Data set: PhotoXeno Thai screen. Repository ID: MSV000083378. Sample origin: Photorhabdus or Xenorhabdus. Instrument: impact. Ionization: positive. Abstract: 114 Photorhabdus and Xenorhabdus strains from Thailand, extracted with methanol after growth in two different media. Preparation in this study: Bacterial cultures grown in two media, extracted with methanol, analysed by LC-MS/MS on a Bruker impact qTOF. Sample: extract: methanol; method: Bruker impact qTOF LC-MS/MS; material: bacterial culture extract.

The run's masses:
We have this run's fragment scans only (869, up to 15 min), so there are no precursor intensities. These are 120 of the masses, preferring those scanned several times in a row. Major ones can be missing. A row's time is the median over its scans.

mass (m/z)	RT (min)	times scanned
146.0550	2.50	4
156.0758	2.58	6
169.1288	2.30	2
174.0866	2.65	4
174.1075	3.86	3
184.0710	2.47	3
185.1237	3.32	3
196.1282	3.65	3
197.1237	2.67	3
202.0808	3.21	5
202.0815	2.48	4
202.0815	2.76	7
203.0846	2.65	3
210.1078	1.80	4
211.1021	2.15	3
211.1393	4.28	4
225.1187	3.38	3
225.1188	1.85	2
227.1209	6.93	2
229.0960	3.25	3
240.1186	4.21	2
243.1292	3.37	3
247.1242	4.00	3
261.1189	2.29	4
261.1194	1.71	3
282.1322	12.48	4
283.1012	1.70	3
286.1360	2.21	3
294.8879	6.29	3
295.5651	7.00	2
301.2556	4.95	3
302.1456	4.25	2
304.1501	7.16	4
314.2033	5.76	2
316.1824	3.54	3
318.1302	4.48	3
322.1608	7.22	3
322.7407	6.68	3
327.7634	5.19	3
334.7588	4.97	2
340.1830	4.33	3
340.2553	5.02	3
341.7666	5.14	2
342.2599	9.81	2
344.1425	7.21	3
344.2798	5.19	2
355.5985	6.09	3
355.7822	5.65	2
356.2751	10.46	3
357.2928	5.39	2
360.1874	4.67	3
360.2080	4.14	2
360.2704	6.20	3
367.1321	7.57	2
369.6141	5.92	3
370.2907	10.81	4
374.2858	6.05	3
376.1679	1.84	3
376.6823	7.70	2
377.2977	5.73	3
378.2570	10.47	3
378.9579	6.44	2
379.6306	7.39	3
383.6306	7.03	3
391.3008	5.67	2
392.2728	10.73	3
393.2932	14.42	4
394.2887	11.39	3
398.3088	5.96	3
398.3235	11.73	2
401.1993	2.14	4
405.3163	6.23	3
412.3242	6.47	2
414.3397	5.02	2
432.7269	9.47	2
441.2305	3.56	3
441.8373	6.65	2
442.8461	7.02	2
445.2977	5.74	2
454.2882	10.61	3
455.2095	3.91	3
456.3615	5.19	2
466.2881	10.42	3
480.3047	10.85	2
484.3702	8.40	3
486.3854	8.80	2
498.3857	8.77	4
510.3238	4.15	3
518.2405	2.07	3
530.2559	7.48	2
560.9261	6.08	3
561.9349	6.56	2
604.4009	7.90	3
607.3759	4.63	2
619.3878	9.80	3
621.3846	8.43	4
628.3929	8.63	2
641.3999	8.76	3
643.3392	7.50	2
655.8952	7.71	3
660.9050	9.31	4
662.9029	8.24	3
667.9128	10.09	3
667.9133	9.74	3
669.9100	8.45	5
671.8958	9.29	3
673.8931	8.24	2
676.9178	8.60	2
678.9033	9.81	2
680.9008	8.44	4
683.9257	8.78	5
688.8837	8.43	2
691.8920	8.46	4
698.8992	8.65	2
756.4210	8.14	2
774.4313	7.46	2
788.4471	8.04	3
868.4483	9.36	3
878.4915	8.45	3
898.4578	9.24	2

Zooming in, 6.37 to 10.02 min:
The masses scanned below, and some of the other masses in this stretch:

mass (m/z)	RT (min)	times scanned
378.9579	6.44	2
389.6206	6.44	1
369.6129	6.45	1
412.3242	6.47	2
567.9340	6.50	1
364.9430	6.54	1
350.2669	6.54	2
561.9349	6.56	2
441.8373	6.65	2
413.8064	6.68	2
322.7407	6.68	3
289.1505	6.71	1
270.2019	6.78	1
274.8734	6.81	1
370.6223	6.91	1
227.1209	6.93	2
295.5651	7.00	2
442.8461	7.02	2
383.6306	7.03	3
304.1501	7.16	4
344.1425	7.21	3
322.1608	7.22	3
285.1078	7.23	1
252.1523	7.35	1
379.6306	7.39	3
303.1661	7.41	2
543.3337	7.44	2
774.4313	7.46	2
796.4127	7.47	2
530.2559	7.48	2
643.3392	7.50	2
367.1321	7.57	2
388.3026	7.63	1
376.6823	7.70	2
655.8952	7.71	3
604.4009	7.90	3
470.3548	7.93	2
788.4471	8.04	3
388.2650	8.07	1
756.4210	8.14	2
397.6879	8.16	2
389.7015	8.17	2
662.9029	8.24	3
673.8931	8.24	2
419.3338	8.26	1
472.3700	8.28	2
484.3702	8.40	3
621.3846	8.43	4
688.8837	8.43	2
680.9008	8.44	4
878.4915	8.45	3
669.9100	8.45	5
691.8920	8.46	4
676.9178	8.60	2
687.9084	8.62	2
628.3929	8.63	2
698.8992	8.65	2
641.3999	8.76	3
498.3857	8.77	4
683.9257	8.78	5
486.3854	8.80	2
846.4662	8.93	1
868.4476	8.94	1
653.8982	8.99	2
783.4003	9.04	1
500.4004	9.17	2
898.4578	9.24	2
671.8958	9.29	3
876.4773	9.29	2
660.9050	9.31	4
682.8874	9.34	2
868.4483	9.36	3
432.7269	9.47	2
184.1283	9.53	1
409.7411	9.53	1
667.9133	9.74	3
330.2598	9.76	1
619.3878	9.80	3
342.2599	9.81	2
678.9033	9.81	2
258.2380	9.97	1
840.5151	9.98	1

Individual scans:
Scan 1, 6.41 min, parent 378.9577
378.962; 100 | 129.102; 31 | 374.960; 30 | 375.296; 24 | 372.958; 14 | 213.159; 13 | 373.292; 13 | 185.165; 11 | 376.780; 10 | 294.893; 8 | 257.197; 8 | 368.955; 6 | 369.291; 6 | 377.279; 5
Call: No confident formula. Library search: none.

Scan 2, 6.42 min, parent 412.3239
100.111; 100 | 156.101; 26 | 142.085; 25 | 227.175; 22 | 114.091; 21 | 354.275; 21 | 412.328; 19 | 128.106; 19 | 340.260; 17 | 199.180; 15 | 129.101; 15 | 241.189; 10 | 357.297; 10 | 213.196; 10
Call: Small ions: 100.111 C6H14N+. No confident formula. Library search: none.

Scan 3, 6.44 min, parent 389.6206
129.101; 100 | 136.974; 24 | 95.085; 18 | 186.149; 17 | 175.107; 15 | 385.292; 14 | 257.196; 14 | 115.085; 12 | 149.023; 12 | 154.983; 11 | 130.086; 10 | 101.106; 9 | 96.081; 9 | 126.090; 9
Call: Small ions: 115.085 C5H11N2O+, 101.106 C5H13N2+, 96.081 C6H10N+. No confident formula. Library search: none.

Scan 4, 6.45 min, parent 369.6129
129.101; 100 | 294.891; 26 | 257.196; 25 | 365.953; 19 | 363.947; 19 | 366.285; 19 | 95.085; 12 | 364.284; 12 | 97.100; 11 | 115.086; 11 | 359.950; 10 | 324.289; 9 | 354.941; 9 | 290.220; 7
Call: Small ions: 115.086 C5H11N2O+, 97.100 C7H13+. No confident formula. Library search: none.

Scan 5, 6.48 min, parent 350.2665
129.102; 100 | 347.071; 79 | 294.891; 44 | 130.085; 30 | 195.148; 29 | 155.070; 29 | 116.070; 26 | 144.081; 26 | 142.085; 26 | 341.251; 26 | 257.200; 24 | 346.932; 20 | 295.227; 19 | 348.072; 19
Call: Small ions: 116.070 C5H10NO2+. No confident formula. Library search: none.

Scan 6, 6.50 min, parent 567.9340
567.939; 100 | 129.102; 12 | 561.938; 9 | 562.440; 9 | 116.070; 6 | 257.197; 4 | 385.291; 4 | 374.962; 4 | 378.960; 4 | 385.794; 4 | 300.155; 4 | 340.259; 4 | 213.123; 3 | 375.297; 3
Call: Small ions: 116.070 C5H10NO2+. No confident formula. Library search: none.

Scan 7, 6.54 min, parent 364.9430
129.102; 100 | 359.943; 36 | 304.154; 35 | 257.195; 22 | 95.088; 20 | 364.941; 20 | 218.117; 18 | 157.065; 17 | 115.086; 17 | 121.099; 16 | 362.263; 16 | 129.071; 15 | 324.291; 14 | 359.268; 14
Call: Small ions: 115.086 C5H11N2O+. No confident formula. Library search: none.

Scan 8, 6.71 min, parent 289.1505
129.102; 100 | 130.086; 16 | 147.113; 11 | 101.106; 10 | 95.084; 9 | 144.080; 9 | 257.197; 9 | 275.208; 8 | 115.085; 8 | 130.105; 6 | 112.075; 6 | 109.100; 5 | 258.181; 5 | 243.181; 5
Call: Small ions: 115.085 C5H11N2O+, 101.106 C5H13N2+. Tentative formulas, best first: C16H21N2O3+, score 0.19. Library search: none.

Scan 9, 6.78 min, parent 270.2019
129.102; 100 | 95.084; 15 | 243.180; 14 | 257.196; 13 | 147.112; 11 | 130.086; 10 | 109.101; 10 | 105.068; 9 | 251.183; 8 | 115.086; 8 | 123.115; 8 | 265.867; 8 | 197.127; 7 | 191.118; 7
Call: Small ions: 109.101 C8H13+. No confident formula. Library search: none.

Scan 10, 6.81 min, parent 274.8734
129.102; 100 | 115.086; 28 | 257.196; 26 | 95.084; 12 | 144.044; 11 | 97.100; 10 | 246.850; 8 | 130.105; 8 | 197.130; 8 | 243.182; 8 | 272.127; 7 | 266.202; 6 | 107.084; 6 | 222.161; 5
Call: No confident formula. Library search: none.

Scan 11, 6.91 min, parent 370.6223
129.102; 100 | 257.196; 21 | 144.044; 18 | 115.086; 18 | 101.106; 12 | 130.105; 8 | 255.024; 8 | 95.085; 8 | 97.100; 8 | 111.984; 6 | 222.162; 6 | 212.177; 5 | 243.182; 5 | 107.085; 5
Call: Small ions: 115.086 C5H11N2O+, 101.106 C5H13N2+, 97.100 C7H13+. No confident formula. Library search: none.

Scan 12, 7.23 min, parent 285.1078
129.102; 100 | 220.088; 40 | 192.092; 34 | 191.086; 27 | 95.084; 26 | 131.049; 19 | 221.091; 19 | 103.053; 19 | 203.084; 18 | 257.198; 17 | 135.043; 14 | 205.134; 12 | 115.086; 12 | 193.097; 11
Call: Probably not a sample metabolite as such: calcium adduct ion, CaC11H21N2O4+. Estimated probability 0.53.

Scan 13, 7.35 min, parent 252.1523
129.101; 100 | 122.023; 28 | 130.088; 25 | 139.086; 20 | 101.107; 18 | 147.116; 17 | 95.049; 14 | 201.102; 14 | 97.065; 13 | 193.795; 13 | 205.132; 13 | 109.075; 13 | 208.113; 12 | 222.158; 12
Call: Tentative composition C12H23NNaO3+. This ion alone may not settle the call. Much of the strong signal is not assigned to this ion.

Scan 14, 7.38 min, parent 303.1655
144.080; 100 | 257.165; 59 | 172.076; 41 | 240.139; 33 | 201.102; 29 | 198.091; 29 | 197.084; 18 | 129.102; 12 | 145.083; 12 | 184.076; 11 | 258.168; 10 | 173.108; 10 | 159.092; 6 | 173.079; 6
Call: Tentative composition C17H23N2O3+. Estimated probability 0.77.
Annotated peaks: 257.165: C16H21N2O+ loss of CH2O2; 240.139: C16H18NO+ loss of CH5NO2; 201.102: C12H13N2O+; 198.091: C13H12NO+; 184.076: C12H10NO+; 173.108: C11H13N2+; 172.076: C11H10NO+; 159.092: C10H11N2+; 144.080: C10H10N+

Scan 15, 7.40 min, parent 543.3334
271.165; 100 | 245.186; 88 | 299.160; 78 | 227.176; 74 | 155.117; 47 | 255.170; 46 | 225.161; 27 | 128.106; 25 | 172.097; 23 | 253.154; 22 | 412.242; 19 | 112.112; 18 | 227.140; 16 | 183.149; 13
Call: Small ions: 112.112 C7H14N+. No confident formula. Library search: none.

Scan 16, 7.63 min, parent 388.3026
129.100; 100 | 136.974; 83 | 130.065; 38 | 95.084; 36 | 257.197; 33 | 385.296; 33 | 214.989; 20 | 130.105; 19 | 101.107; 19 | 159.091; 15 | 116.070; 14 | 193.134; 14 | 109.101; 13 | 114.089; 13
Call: Small ions: 116.070 C5H10NO2+, 101.107 C5H13N2+. No confident formula. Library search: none.

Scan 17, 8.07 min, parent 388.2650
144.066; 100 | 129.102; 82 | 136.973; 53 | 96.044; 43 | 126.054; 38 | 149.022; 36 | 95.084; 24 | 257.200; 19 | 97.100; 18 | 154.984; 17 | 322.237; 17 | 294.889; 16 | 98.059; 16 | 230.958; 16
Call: Small ions: 97.100 C7H13+. No confident formula. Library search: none.

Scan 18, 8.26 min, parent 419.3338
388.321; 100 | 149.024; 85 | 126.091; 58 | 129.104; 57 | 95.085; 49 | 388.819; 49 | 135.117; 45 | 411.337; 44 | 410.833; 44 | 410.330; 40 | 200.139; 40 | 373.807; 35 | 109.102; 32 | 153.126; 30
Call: Small ions: 135.117 C10H15+, 109.102 C8H13+. No confident formula. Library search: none.

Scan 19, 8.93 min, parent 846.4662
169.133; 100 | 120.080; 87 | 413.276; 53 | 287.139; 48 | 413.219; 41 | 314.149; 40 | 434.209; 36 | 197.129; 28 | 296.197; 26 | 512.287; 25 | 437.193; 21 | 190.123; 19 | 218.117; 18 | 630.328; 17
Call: Ion C45H64N7O9+, likely [M+H]+ of C45H63N7O9; structure open. Estimated probability 0.87. Likely class: Peptidomimetics.
Annotated peaks: 218.117: C13H16NO2+; 197.129: C10H17N2O2+; 190.123: C12H16NO+; 169.133: C9H17N2O+; 120.080: C8H10N+

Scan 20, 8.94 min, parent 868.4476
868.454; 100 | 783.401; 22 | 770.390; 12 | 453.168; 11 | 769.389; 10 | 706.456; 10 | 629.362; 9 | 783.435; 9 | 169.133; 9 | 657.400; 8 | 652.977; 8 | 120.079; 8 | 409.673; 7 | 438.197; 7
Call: Elutes with scan 19, and the two masses fit one molecule, C45H63N7O9, as [M+H]+ there and [M+Na]+ here. The ion is then C45H63N7NaO9+.
Annotated peaks: 868.454: precursor; 169.133: C9H17N2O+

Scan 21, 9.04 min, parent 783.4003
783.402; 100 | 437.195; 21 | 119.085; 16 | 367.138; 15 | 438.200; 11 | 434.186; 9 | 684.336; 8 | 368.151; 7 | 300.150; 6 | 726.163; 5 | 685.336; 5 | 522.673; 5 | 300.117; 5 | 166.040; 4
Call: Ion C41H56N6NaO8+, likely [M+Na]+ of C41H56N6O8; structure open. This ion alone may not settle the call. Estimated probability 0.87.
Annotated peaks: 783.402: precursor; 119.085: C9H11+

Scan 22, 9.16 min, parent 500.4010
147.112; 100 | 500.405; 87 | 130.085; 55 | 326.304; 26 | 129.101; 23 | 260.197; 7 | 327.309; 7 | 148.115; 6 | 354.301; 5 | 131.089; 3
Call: Ion C27H54N3O5+, likely [M+H]+ of C27H53N3O5; structure open. Estimated probability 0.99.
Annotated peaks: 500.405: precursor; 326.304: C20H40NO2+; 147.112: C6H15N2O2+; 130.085: C6H12NO2+

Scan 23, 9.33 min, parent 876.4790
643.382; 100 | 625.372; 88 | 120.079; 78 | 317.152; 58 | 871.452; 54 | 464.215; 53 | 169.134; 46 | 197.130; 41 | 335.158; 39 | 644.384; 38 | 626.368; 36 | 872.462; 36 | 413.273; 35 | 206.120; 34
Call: Ion C46H66N7O10+, likely [M+H]+ of C46H65N7O10; structure open. Estimated probability 0.93. Likely class: Peptidomimetics.
Possible structures for C46H65N7O10 [M+H]+ (probability): 7% CC(C)C1NC(=O)C(C(C)C)NC(=O)C2CCCN2C(=O)C(Cc2ccccc2)NC(=O)C(NC(=O)C(NC(=O)Cc2ccccc2)C(C)CO)C(C)OC(=O)C(C(C)C)NC1=O (in silico); 6% CC(C)C(NC(=O)C(O)c1ccccc1)C(=O)NC1C(=O)NC(Cc2ccccc2)C(=O)N2CCCC2C(=O)NC(C(C)C)C(=O)NC(C(C)C)C(=O)NC(C(C)C)C(=O)OC1C (in silico); 4% CC(C)C(NC(=O)Cc1ccccc1O)C(=O)NC1C(=O)NC(Cc2ccccc2)C(=O)N2CCCC2C(=O)NC(C(C)C)C(=O)NC(C(C)C)C(=O)NC(C(C)C)C(=O)OC1C (in silico); 83% not listed
Annotated peaks: 197.130: C15H17+; 169.134: C9H17N2O+; 120.079: C8H10N+

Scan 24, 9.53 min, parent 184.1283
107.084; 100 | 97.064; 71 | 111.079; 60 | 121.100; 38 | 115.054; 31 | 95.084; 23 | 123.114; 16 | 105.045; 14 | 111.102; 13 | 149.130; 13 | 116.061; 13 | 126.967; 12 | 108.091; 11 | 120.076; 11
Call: No confident formula. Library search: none.

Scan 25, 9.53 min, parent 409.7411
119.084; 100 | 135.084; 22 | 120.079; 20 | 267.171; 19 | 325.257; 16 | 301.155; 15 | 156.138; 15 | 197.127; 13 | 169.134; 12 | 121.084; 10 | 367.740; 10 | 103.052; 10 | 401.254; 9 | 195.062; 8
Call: Small ions: 169.134 C9H17N2O+, 121.084 C5H13O3+. No confident formula. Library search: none.

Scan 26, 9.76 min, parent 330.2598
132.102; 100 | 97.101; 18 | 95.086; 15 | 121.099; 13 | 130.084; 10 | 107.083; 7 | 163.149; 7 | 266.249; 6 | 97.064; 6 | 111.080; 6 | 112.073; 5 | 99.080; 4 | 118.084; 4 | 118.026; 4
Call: Ion C18H36NO4+, likely [M+H]+ of C18H35NO4; structure open. Estimated probability 0.88.
Possible structures for C18H35NO4 [M+H]+ (probability): 18% 3-hydroxylauroyl leucine, CCCCCCCCCC(O)CC(=O)NC(CC(C)C)C(=O)O (in silico); 82% not listed
Annotated peaks: 266.249: C17H32NO+ loss of CH2O2 + H2O; 163.149: C12H19+; 132.102: C6H14NO2+; 130.084: C6H12NO2+; 121.099: C9H13+; 118.084: C5H12NO2+; 111.080: C7H11O+; 107.083: C8H11+; 99.080: C6H11O+; 97.101: C7H13+; 97.064: C6H9O+; 95.086: C7H11+

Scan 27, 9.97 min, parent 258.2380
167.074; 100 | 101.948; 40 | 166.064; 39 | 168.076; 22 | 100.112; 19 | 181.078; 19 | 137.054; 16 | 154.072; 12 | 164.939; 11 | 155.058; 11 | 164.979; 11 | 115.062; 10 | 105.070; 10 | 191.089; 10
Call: Tentative composition C15H32NO2+. This scan alone may not settle the call. Much of the strong signal is not assigned to this ion.

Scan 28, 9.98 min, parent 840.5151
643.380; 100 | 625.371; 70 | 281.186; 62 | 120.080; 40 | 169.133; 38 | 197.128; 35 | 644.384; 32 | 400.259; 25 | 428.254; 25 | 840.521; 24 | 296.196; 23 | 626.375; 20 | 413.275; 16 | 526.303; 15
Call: Tentatively Xentrivalpeptide G, CCCCCC(=O)NC(C(=O)NC1C(=O)NC(Cc2ccccc2)C(=O)N2CCCC2C(=O)NC(C(C)C)C(=O)NC(C(C)C)C(=O)NC(C(C)C)C(=O)OC1C)C(C)C or a related isomer (C44H69N7O9, [M+H]+). Estimated probability 0.52.
Possible structures for C44H69N7O9 [M+H]+ (probability): 26% Xentrivalpeptide G, CCCCCC(=O)NC(C(=O)NC1C(=O)NC(Cc2ccccc2)C(=O)N2CCCC2C(=O)NC(C(C)C)C(=O)NC(C(C)C)C(=O)NC(C(C)C)C(=O)OC1C)C(C)C; 11% CC(C)C(NC(=O)CC(C)(C)C)C(=O)NC1C(=O)NC(Cc2ccccc2)C(=O)N2CCCC2C(=O)NC(C(C)C)C(=O)NC(C(C)C)C(=O)NC(C(C)C)C(=O)OC1C; 63% not listed
Annotated peaks: 840.521: precursor; 296.196: C15H26N3O3+; 197.128: C10H17N2O2+; 169.133: C9H17N2O+; 120.080: C8H10N+

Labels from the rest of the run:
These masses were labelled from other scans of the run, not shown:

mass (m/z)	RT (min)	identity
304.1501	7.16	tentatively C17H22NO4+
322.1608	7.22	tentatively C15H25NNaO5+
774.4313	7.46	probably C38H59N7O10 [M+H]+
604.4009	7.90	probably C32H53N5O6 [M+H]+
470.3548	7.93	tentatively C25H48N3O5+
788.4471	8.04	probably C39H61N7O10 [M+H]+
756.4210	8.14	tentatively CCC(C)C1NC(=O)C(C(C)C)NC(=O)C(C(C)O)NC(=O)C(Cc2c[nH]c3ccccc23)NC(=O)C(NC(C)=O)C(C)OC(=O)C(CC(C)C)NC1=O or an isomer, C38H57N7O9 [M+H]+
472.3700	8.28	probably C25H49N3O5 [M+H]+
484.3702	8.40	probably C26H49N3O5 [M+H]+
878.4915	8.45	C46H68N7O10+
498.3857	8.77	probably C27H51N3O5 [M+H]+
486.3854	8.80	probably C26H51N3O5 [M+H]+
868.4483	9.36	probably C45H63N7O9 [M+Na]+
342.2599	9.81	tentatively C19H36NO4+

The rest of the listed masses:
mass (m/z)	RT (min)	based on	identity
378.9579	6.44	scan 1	unknown
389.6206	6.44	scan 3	unknown
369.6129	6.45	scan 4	unknown
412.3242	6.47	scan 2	unknown
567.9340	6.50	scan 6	unknown
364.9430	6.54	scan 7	unknown
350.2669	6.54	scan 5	unknown
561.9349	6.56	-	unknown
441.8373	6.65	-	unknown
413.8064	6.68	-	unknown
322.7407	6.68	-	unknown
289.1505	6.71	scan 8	unknown
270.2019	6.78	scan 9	unknown
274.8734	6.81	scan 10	unknown
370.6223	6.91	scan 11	unknown
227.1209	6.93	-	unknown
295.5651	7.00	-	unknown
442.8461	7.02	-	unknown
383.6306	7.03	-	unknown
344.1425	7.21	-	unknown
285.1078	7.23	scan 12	probably a calcium adduct ion
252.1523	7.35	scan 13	tentatively C12H23NNaO3+ (the spectrum may be mixed)
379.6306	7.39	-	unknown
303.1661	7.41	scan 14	tentatively C17H23N2O3+
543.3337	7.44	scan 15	unknown
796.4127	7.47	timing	probably [M+Na]+ of the molecule that gives 774.4313 (C38H59N7O10)
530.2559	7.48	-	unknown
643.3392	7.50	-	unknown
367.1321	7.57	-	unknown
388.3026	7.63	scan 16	unknown
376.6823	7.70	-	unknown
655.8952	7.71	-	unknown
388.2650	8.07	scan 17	unknown
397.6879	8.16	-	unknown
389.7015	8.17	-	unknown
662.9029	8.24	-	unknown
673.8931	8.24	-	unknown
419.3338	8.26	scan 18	unknown
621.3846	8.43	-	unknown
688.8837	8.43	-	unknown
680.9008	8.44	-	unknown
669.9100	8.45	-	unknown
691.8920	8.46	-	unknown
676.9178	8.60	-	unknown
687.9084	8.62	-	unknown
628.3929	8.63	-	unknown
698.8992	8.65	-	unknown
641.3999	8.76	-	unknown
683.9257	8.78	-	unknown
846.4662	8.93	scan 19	probably C45H63N7O9 [M+H]+
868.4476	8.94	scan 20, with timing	probably [M+Na]+ of the molecule that gives 846.4662 (C45H63N7O9)
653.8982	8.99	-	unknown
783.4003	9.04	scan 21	probably C41H56N6O8 [M+Na]+
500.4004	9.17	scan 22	probably C27H53N3O5 [M+H]+
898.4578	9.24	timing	probably [M+Na]+ of the molecule that gives 876.4773 (C46H65N7O10)
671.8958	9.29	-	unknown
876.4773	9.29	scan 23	probably C46H65N7O10 [M+H]+
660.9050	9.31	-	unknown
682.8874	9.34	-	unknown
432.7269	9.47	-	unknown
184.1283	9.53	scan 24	unknown
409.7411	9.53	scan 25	unknown
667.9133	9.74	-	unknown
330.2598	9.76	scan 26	probably C18H35NO4 [M+H]+
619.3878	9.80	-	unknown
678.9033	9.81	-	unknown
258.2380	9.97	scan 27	tentatively C15H32NO2+ (the spectrum may be mixed)
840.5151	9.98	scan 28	tentatively Xentrivalpeptide G or an isomer, C44H69N7O9 [M+H]+

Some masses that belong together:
- At 7.46 min, 2 masses probably come from one molecule, C38H59N7O10: 774.4313 [M+H]+ and 796.4127 [M+Na]+.
- At 8.93 min, 2 masses probably come from one molecule, C45H63N7O9: 846.4662 [M+H]+ and 868.4476 [M+Na]+.
- At 9.29 min, 2 masses probably come from one molecule, C46H65N7O10: 876.4773 [M+H]+ and 898.4578 [M+Na]+.